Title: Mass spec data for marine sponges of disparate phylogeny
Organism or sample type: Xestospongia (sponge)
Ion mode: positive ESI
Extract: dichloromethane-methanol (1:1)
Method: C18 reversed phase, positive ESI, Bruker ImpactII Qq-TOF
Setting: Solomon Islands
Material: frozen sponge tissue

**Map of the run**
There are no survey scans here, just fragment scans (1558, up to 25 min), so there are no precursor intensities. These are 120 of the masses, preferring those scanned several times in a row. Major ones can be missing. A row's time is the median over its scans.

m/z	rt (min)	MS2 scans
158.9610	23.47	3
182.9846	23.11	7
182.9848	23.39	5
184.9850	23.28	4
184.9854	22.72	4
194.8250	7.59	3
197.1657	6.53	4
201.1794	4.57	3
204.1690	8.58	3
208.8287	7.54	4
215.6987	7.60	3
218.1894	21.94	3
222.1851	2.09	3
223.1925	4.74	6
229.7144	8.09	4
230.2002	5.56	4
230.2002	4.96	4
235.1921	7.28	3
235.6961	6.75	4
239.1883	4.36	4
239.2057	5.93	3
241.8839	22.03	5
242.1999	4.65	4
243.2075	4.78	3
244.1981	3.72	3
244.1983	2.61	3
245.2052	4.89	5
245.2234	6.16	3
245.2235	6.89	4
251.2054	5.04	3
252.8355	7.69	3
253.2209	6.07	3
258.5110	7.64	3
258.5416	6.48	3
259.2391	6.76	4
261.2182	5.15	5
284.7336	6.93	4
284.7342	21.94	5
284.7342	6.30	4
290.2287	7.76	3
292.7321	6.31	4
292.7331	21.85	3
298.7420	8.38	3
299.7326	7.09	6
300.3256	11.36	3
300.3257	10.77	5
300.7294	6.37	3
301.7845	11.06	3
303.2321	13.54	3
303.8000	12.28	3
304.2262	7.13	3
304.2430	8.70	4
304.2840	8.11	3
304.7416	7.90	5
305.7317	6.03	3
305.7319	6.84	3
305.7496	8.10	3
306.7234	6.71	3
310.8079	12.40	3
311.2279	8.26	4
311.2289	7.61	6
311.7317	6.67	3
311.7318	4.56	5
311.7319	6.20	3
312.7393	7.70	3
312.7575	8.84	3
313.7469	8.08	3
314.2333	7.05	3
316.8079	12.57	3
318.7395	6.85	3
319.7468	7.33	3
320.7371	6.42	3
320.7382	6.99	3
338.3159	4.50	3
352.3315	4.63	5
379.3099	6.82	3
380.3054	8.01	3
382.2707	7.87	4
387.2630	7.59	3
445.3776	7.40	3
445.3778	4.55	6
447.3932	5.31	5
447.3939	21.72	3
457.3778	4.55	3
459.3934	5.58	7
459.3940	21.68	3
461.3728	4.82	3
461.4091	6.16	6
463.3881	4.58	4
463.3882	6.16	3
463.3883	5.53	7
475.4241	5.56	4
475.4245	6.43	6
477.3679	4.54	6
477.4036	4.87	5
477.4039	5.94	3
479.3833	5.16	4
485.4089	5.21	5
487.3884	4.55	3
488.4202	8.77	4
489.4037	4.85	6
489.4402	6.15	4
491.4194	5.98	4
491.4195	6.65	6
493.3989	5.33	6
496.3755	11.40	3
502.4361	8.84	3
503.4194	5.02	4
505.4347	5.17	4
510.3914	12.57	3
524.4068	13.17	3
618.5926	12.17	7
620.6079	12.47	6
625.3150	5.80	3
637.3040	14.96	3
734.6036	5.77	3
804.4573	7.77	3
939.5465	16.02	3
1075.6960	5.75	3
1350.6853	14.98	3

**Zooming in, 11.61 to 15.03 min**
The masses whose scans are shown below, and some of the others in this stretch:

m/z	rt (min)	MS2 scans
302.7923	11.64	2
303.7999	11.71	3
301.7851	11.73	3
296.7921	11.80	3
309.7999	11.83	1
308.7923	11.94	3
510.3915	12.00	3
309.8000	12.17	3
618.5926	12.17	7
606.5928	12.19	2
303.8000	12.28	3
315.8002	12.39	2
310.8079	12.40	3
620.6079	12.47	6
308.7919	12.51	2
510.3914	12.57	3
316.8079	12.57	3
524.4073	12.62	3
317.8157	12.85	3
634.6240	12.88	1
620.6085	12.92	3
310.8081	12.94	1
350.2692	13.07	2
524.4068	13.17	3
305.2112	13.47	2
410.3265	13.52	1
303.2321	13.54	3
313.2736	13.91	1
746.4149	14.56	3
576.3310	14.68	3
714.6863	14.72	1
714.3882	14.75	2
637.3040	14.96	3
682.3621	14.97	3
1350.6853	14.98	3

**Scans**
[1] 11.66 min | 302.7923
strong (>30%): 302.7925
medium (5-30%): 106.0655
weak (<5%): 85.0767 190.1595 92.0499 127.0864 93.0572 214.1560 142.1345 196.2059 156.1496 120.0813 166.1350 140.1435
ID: Fragments with one fitting formula: 92.0499 C6H6N+, 85.0767 C4H9N2+.

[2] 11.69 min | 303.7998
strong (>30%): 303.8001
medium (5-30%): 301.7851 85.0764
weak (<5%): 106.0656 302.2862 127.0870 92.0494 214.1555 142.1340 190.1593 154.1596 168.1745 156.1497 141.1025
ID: Fragments with one fitting formula: 92.0494 C6H6N+, 85.0764 C4H9N2+.

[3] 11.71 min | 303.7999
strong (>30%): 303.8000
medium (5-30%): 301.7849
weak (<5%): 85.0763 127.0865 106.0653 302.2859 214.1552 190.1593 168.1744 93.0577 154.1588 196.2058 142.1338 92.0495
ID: Fragments with one fitting formula: 92.0495 C6H6N+, 85.0763 C4H9N2+.

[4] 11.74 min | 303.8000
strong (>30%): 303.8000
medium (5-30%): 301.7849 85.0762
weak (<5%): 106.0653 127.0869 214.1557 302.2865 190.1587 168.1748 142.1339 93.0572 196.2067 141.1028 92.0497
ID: Fragments with one fitting formula: 92.0497 C6H6N+, 85.0762 C4H9N2+.

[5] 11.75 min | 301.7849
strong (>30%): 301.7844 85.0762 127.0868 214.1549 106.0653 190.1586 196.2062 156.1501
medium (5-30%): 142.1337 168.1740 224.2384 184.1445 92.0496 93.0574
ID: Fragments with one fitting formula: 92.0496 C6H6N+, 85.0762 C4H9N2+.

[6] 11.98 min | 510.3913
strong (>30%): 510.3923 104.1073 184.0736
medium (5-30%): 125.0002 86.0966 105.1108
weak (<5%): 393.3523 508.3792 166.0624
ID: Lipid LPC O-18:0 (C26H56NO6P, [M+H]+), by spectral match. Class: ether lysophosphatidylcholine.
Peak formulas, by exact mass: 510.3923 = precursor; 184.0736 = C5H15NO4P+; 166.0624 = C5H13NO3P+; 125.0002 = C2H6O4P+; 104.1073 = C5H14NO+; 86.0966 = C5H12N+

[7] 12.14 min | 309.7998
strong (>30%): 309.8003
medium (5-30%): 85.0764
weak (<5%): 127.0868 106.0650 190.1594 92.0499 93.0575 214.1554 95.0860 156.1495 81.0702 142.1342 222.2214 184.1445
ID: Fragments with one fitting formula: 106.0650 C7H8N+, 95.0860 C7H11+, 92.0499 C6H6N+, 85.0764 C4H9N2+, 81.0702 C6H9+.

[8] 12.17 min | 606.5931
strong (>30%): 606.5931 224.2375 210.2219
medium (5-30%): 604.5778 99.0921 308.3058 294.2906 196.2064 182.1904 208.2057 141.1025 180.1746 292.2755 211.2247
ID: Fragments with one fitting formula: 99.0921 C5H11N2+. Ranked ion formulas (unconfirmed): C38H76N3O2+ 0.15.

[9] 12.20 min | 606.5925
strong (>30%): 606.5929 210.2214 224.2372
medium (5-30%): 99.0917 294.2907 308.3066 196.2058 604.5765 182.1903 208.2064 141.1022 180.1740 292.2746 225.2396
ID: Fragments with one fitting formula: 99.0917 C5H11N2+. Ranked ion formulas (unconfirmed): C38H76N3O2+ 0.12.

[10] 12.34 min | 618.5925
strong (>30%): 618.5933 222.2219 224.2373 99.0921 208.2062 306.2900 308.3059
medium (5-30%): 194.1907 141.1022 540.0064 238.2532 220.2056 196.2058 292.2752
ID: Fragments with one fitting formula: 99.0921 C5H11N2+. Ranked ion formulas (unconfirmed): C39H76N3O2+ 0.09.

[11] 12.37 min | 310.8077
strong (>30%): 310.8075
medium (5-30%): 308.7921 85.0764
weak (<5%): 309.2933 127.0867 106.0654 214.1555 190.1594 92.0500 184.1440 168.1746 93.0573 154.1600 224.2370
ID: Fragments with one fitting formula: 106.0654 C7H8N+, 92.0500 C6H6N+, 85.0764 C4H9N2+.

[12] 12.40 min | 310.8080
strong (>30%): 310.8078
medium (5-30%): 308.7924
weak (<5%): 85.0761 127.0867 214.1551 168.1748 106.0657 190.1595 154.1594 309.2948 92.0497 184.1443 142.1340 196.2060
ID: Fragments with one fitting formula: 106.0657 C7H8N+, 92.0497 C6H6N+, 85.0761 C4H9N2+.

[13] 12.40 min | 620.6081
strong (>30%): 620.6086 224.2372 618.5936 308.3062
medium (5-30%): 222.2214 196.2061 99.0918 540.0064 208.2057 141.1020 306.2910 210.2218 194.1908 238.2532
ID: Fragments with one fitting formula: 99.0918 C5H11N2+.

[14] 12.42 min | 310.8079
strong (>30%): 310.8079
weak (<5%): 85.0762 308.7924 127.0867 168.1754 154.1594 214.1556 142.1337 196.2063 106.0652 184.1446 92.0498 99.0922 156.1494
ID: Fragments with one fitting formula: 106.0652 C7H8N+, 99.0922 C5H11N2+, 92.0498 C6H6N+, 85.0762 C4H9N2+.

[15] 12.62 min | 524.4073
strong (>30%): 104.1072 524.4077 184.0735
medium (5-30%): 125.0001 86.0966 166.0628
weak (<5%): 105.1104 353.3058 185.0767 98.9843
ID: C27H59NO6P+; most likely C27H58NO6P as [M+H]+. No structure assigned. Likely class: Glycerophospholipids.
Peak formulas, by exact mass: 524.4077 = precursor; 184.0735 = C5H15NO4P+; 166.0628 = C5H13NO3P+; 125.0001 = C2H6O4P+; 104.1072 = C5H14NO+; 86.0966 = C5H12N+

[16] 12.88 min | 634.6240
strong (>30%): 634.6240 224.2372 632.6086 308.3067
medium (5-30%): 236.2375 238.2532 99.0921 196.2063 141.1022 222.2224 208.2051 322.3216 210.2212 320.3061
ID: Fragments with one fitting formula: 99.0921 C5H11N2+. Ranked ion formulas (unconfirmed): C40H80N3O2+ 0.09.

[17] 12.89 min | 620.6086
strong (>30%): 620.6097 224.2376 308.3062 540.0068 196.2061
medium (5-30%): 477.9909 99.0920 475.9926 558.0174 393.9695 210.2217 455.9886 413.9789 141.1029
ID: Fragments with one fitting formula: 141.1029 C7H13N2O+, 99.0920 C5H11N2+.

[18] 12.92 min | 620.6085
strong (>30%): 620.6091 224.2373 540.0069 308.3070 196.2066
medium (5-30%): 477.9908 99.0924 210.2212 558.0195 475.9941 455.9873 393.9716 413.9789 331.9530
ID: Fragments with one fitting formula: 99.0924 C5H11N2+.

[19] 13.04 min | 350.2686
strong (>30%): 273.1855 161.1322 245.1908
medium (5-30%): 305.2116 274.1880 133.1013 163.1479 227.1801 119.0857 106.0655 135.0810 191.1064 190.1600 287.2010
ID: Ion formula C21H36NO3+; adduct and structure open.
Peak formulas, by exact mass: 305.2116 = C19H29O3+ loss of C2H7N; 287.2010 = C19H27O2+; 273.1855 = C18H25O2+; 245.1908 = C17H25O+ loss of C4H11NO2; 191.1064 = C12H15O2+ loss of C9H21NO; 163.1479 = C12H19+ loss of C9H17NO3; 161.1322 = C12H17+ loss of C9H19NO3; 135.0810 = C9H11O+; 133.1013 = C10H13+; 119.0857 = C9H11+; 106.0655 = C7H8N+

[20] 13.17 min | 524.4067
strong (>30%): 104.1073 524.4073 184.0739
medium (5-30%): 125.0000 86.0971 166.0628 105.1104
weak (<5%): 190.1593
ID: Ion formula C27H59NO6P+; adduct and structure open. Likely class: Glycerophospholipids.
Peak formulas, by exact mass: 524.4073 = precursor; 184.0739 = C5H15NO4P+; 166.0628 = C5H13NO3P+; 125.0000 = C2H6O4P+; 104.1073 = C5H14NO+; 86.0971 = C5H12N+

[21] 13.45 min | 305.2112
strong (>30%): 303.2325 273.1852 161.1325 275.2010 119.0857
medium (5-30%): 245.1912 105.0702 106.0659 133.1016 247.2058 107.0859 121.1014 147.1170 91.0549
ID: Ion formula C19H29O3+; adduct and structure open.
Peak formulas, by exact mass: 275.2010 = C18H27O2+ loss of CH2O; 273.1852 = C18H25O2+ loss of CH4O; 247.2058 = C17H27O+ loss of C2H2O2; 245.1912 = C17H25O+ loss of C2H4O2; 161.1325 = C12H17+ loss of C7H12O3; 147.1170 = C11H15+ loss of C8H14O3; 133.1016 = C10H13+ loss of C9H16O3; 121.1014 = C9H13+ loss of C10H16O3; 119.0857 = C9H11+ loss of C10H18O3; 107.0859 = C8H11+ loss of C11H18O3; 105.0702 = C8H9+; 91.0549 = C7H7+

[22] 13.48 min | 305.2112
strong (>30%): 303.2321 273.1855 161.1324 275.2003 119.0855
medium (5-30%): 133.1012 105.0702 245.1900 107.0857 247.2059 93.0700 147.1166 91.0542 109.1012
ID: Ion formula C19H29O3+; adduct and structure open.
Peak formulas, by exact mass: 275.2003 = C18H27O2+ loss of CH2O; 273.1855 = C18H25O2+ loss of CH4O; 247.2059 = C17H27O+ loss of C2H2O2; 245.1900 = C17H25O+ loss of C2H4O2; 161.1324 = C12H17+ loss of C7H12O3; 147.1166 = C11H15+ loss of C8H14O3; 133.1012 = C10H13+ loss of C9H16O3; 119.0855 = C9H11+ loss of C10H18O3; 109.1012 = C8H13+ loss of C11H16O3; 107.0857 = C8H11+ loss of C11H18O3; 105.0702 = C8H9+; 93.0700 = C7H9+; 91.0542 = C7H7+

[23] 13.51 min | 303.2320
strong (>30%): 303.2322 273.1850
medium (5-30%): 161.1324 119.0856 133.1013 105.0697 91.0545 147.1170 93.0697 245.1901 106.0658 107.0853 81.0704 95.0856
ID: Formula C20H30O2 ([M+H]+), rings plus double bonds: 6. No structure assigned.
Peak formulas, by exact mass: 303.2322 = precursor; 273.1850 = C18H25O2+ loss of C2H6; 245.1901 = C17H25O+ loss of C3H6O; 161.1324 = C12H17+ loss of C8H14O2; 147.1170 = C11H15+ loss of C9H16O2; 133.1013 = C10H13+ loss of C10H18O2; 119.0856 = C9H11+ loss of C11H20O2; 107.0853 = C8H11+ loss of C12H20O2; 105.0697 = C8H9+ loss of C12H22O2; 95.0856 = C7H11+; 93.0697 = C7H9+; 91.0545 = C7H7+; 81.0704 = C6H9+

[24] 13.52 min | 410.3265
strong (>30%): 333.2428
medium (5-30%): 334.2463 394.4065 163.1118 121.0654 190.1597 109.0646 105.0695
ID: Tentative composition C24H44NO4+.
Peak formulas, by exact mass: 333.2428 = C21H33O3+; 163.1118 = C11H15O+; 121.0654 = C8H9O+; 109.0646 = C7H9O+; 105.0695 = C8H9+

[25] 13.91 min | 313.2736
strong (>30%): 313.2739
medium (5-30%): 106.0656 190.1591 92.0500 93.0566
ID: Tentative composition C19H37O3+. This scan alone may not settle the call.

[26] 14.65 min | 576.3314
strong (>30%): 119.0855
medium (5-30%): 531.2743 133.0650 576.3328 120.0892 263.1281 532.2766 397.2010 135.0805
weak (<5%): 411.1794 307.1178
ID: Mass differences fit C2H7N to 531.2743. Fragments with one fitting formula: 119.0855 C9H11+.

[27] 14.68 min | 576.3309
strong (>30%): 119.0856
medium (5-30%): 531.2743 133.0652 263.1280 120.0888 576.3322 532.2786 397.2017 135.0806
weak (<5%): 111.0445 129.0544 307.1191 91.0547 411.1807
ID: Mass differences fit C2H7N to 531.2743. Fragments with one fitting formula: 119.0856 C9H11+.

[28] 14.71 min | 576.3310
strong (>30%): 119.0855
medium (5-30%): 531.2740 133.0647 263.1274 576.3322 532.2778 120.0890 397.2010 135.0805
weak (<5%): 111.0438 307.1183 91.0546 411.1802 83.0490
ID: Mass differences fit C2H7N to 531.2740. Fragments with one fitting formula: 119.0855 C9H11+.

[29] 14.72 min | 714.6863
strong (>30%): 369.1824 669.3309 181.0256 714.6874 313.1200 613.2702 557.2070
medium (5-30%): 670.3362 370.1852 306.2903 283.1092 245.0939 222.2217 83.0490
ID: Unknown.

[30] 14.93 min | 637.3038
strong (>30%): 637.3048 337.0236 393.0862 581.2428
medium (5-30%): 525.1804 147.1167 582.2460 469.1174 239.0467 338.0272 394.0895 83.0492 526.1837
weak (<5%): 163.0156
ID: Tentative composition C33H51O8P2+.
Peak formulas, by exact mass: 637.3048 = precursor; 581.2428 = C29H43O8P2+ loss of C4H8; 525.1804 = C25H35O8P2+ loss of C8H16; 469.1174 = C21H27O8P2+ loss of C12H24; 393.0862 = C15H23O8P2+; 239.0467 = C11H12O4P+; 163.0156 = C5H8O4P+; 147.1167 = C11H15+; 83.0492 = C5H7O+

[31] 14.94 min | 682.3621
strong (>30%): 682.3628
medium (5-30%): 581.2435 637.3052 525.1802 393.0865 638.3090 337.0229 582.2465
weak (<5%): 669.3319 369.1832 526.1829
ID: Mass differences fit C2H7N to 637.3052. Ranked ion formulas (unconfirmed): C35H56NO10S+ 0.12.

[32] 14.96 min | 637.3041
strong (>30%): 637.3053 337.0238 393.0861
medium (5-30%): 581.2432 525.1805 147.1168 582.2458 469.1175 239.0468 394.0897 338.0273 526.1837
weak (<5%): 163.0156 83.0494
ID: Tentative composition C33H51O8P2+.
Peak formulas, by exact mass: 637.3053 = precursor; 581.2432 = C29H43O8P2+ loss of C4H8; 525.1805 = C25H35O8P2+ loss of C8H16; 469.1175 = C21H27O8P2+ loss of C12H24; 393.0861 = C15H23O8P2+; 239.0468 = C11H12O4P+; 163.0156 = C5H8O4P+; 147.1168 = C11H15+; 83.0494 = C5H7O+
Ranked candidates for C33H50O8P2 [M+H]+: CC(C)(C)c1ccc(OP2(=O)OCC3(CO2)COP(=O)(Oc2ccc(C(C)(C)C)cc2C(C)(C)C)OC3)c(C(C)(C)C)c1 47%; none of these 53%

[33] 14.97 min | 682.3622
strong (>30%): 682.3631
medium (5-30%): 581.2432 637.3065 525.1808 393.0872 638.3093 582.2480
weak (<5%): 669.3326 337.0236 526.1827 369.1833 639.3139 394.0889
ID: Mass differences fit C2H7N to 637.3065. Ranked ion formulas (unconfirmed): C35H56NO10S+ 0.11.

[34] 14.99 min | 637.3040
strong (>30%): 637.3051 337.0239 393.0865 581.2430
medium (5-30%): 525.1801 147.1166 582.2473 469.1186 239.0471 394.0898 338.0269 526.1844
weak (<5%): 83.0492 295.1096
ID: Tentative composition C33H51O8P2+.
Peak formulas, by exact mass: 637.3051 = precursor; 581.2430 = C29H43O8P2+ loss of C4H8; 525.1801 = C25H35O8P2+ loss of C8H16; 469.1186 = C21H27O8P2+ loss of C12H24; 393.0865 = C15H23O8P2+; 147.1166 = C11H15+; 83.0492 = C5H7O+

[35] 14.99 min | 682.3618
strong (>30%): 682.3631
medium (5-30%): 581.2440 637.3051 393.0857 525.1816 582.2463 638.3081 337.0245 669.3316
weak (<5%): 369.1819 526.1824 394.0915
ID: Mass differences fit C2H7N to 637.3051. Ranked ion formulas (unconfirmed): C35H56NO10S+ 0.11.

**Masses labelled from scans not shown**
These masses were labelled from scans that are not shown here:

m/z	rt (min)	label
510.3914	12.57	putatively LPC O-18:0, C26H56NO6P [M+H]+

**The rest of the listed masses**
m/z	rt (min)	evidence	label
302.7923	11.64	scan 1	unassigned
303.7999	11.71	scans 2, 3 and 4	unassigned
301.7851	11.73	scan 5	unassigned
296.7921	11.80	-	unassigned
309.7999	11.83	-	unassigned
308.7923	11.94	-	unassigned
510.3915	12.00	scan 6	putatively LPC O-18:0, C26H56NO6P [M+H]+
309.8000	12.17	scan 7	unassigned
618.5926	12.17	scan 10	unassigned
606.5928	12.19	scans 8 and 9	unassigned
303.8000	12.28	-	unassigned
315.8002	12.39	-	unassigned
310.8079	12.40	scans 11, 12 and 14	unassigned
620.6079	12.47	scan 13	unassigned
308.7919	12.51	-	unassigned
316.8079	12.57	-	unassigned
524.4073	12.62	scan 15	probably C27H58NO6P [M+H]+
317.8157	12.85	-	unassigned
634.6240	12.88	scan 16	unassigned
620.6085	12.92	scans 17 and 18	unassigned
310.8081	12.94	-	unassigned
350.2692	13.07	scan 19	C21H36NO3+
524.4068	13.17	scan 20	C27H59NO6P+
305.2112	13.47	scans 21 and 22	C19H29O3+
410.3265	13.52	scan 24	tentatively C24H44NO4+
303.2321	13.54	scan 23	probably C20H30O2 [M+H]+
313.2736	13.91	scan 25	tentatively C19H37O3+
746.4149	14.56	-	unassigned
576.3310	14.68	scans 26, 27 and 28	unassigned
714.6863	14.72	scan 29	unassigned
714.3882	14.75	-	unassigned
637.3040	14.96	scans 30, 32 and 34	tentatively C33H51O8P2+
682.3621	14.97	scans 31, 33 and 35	unassigned
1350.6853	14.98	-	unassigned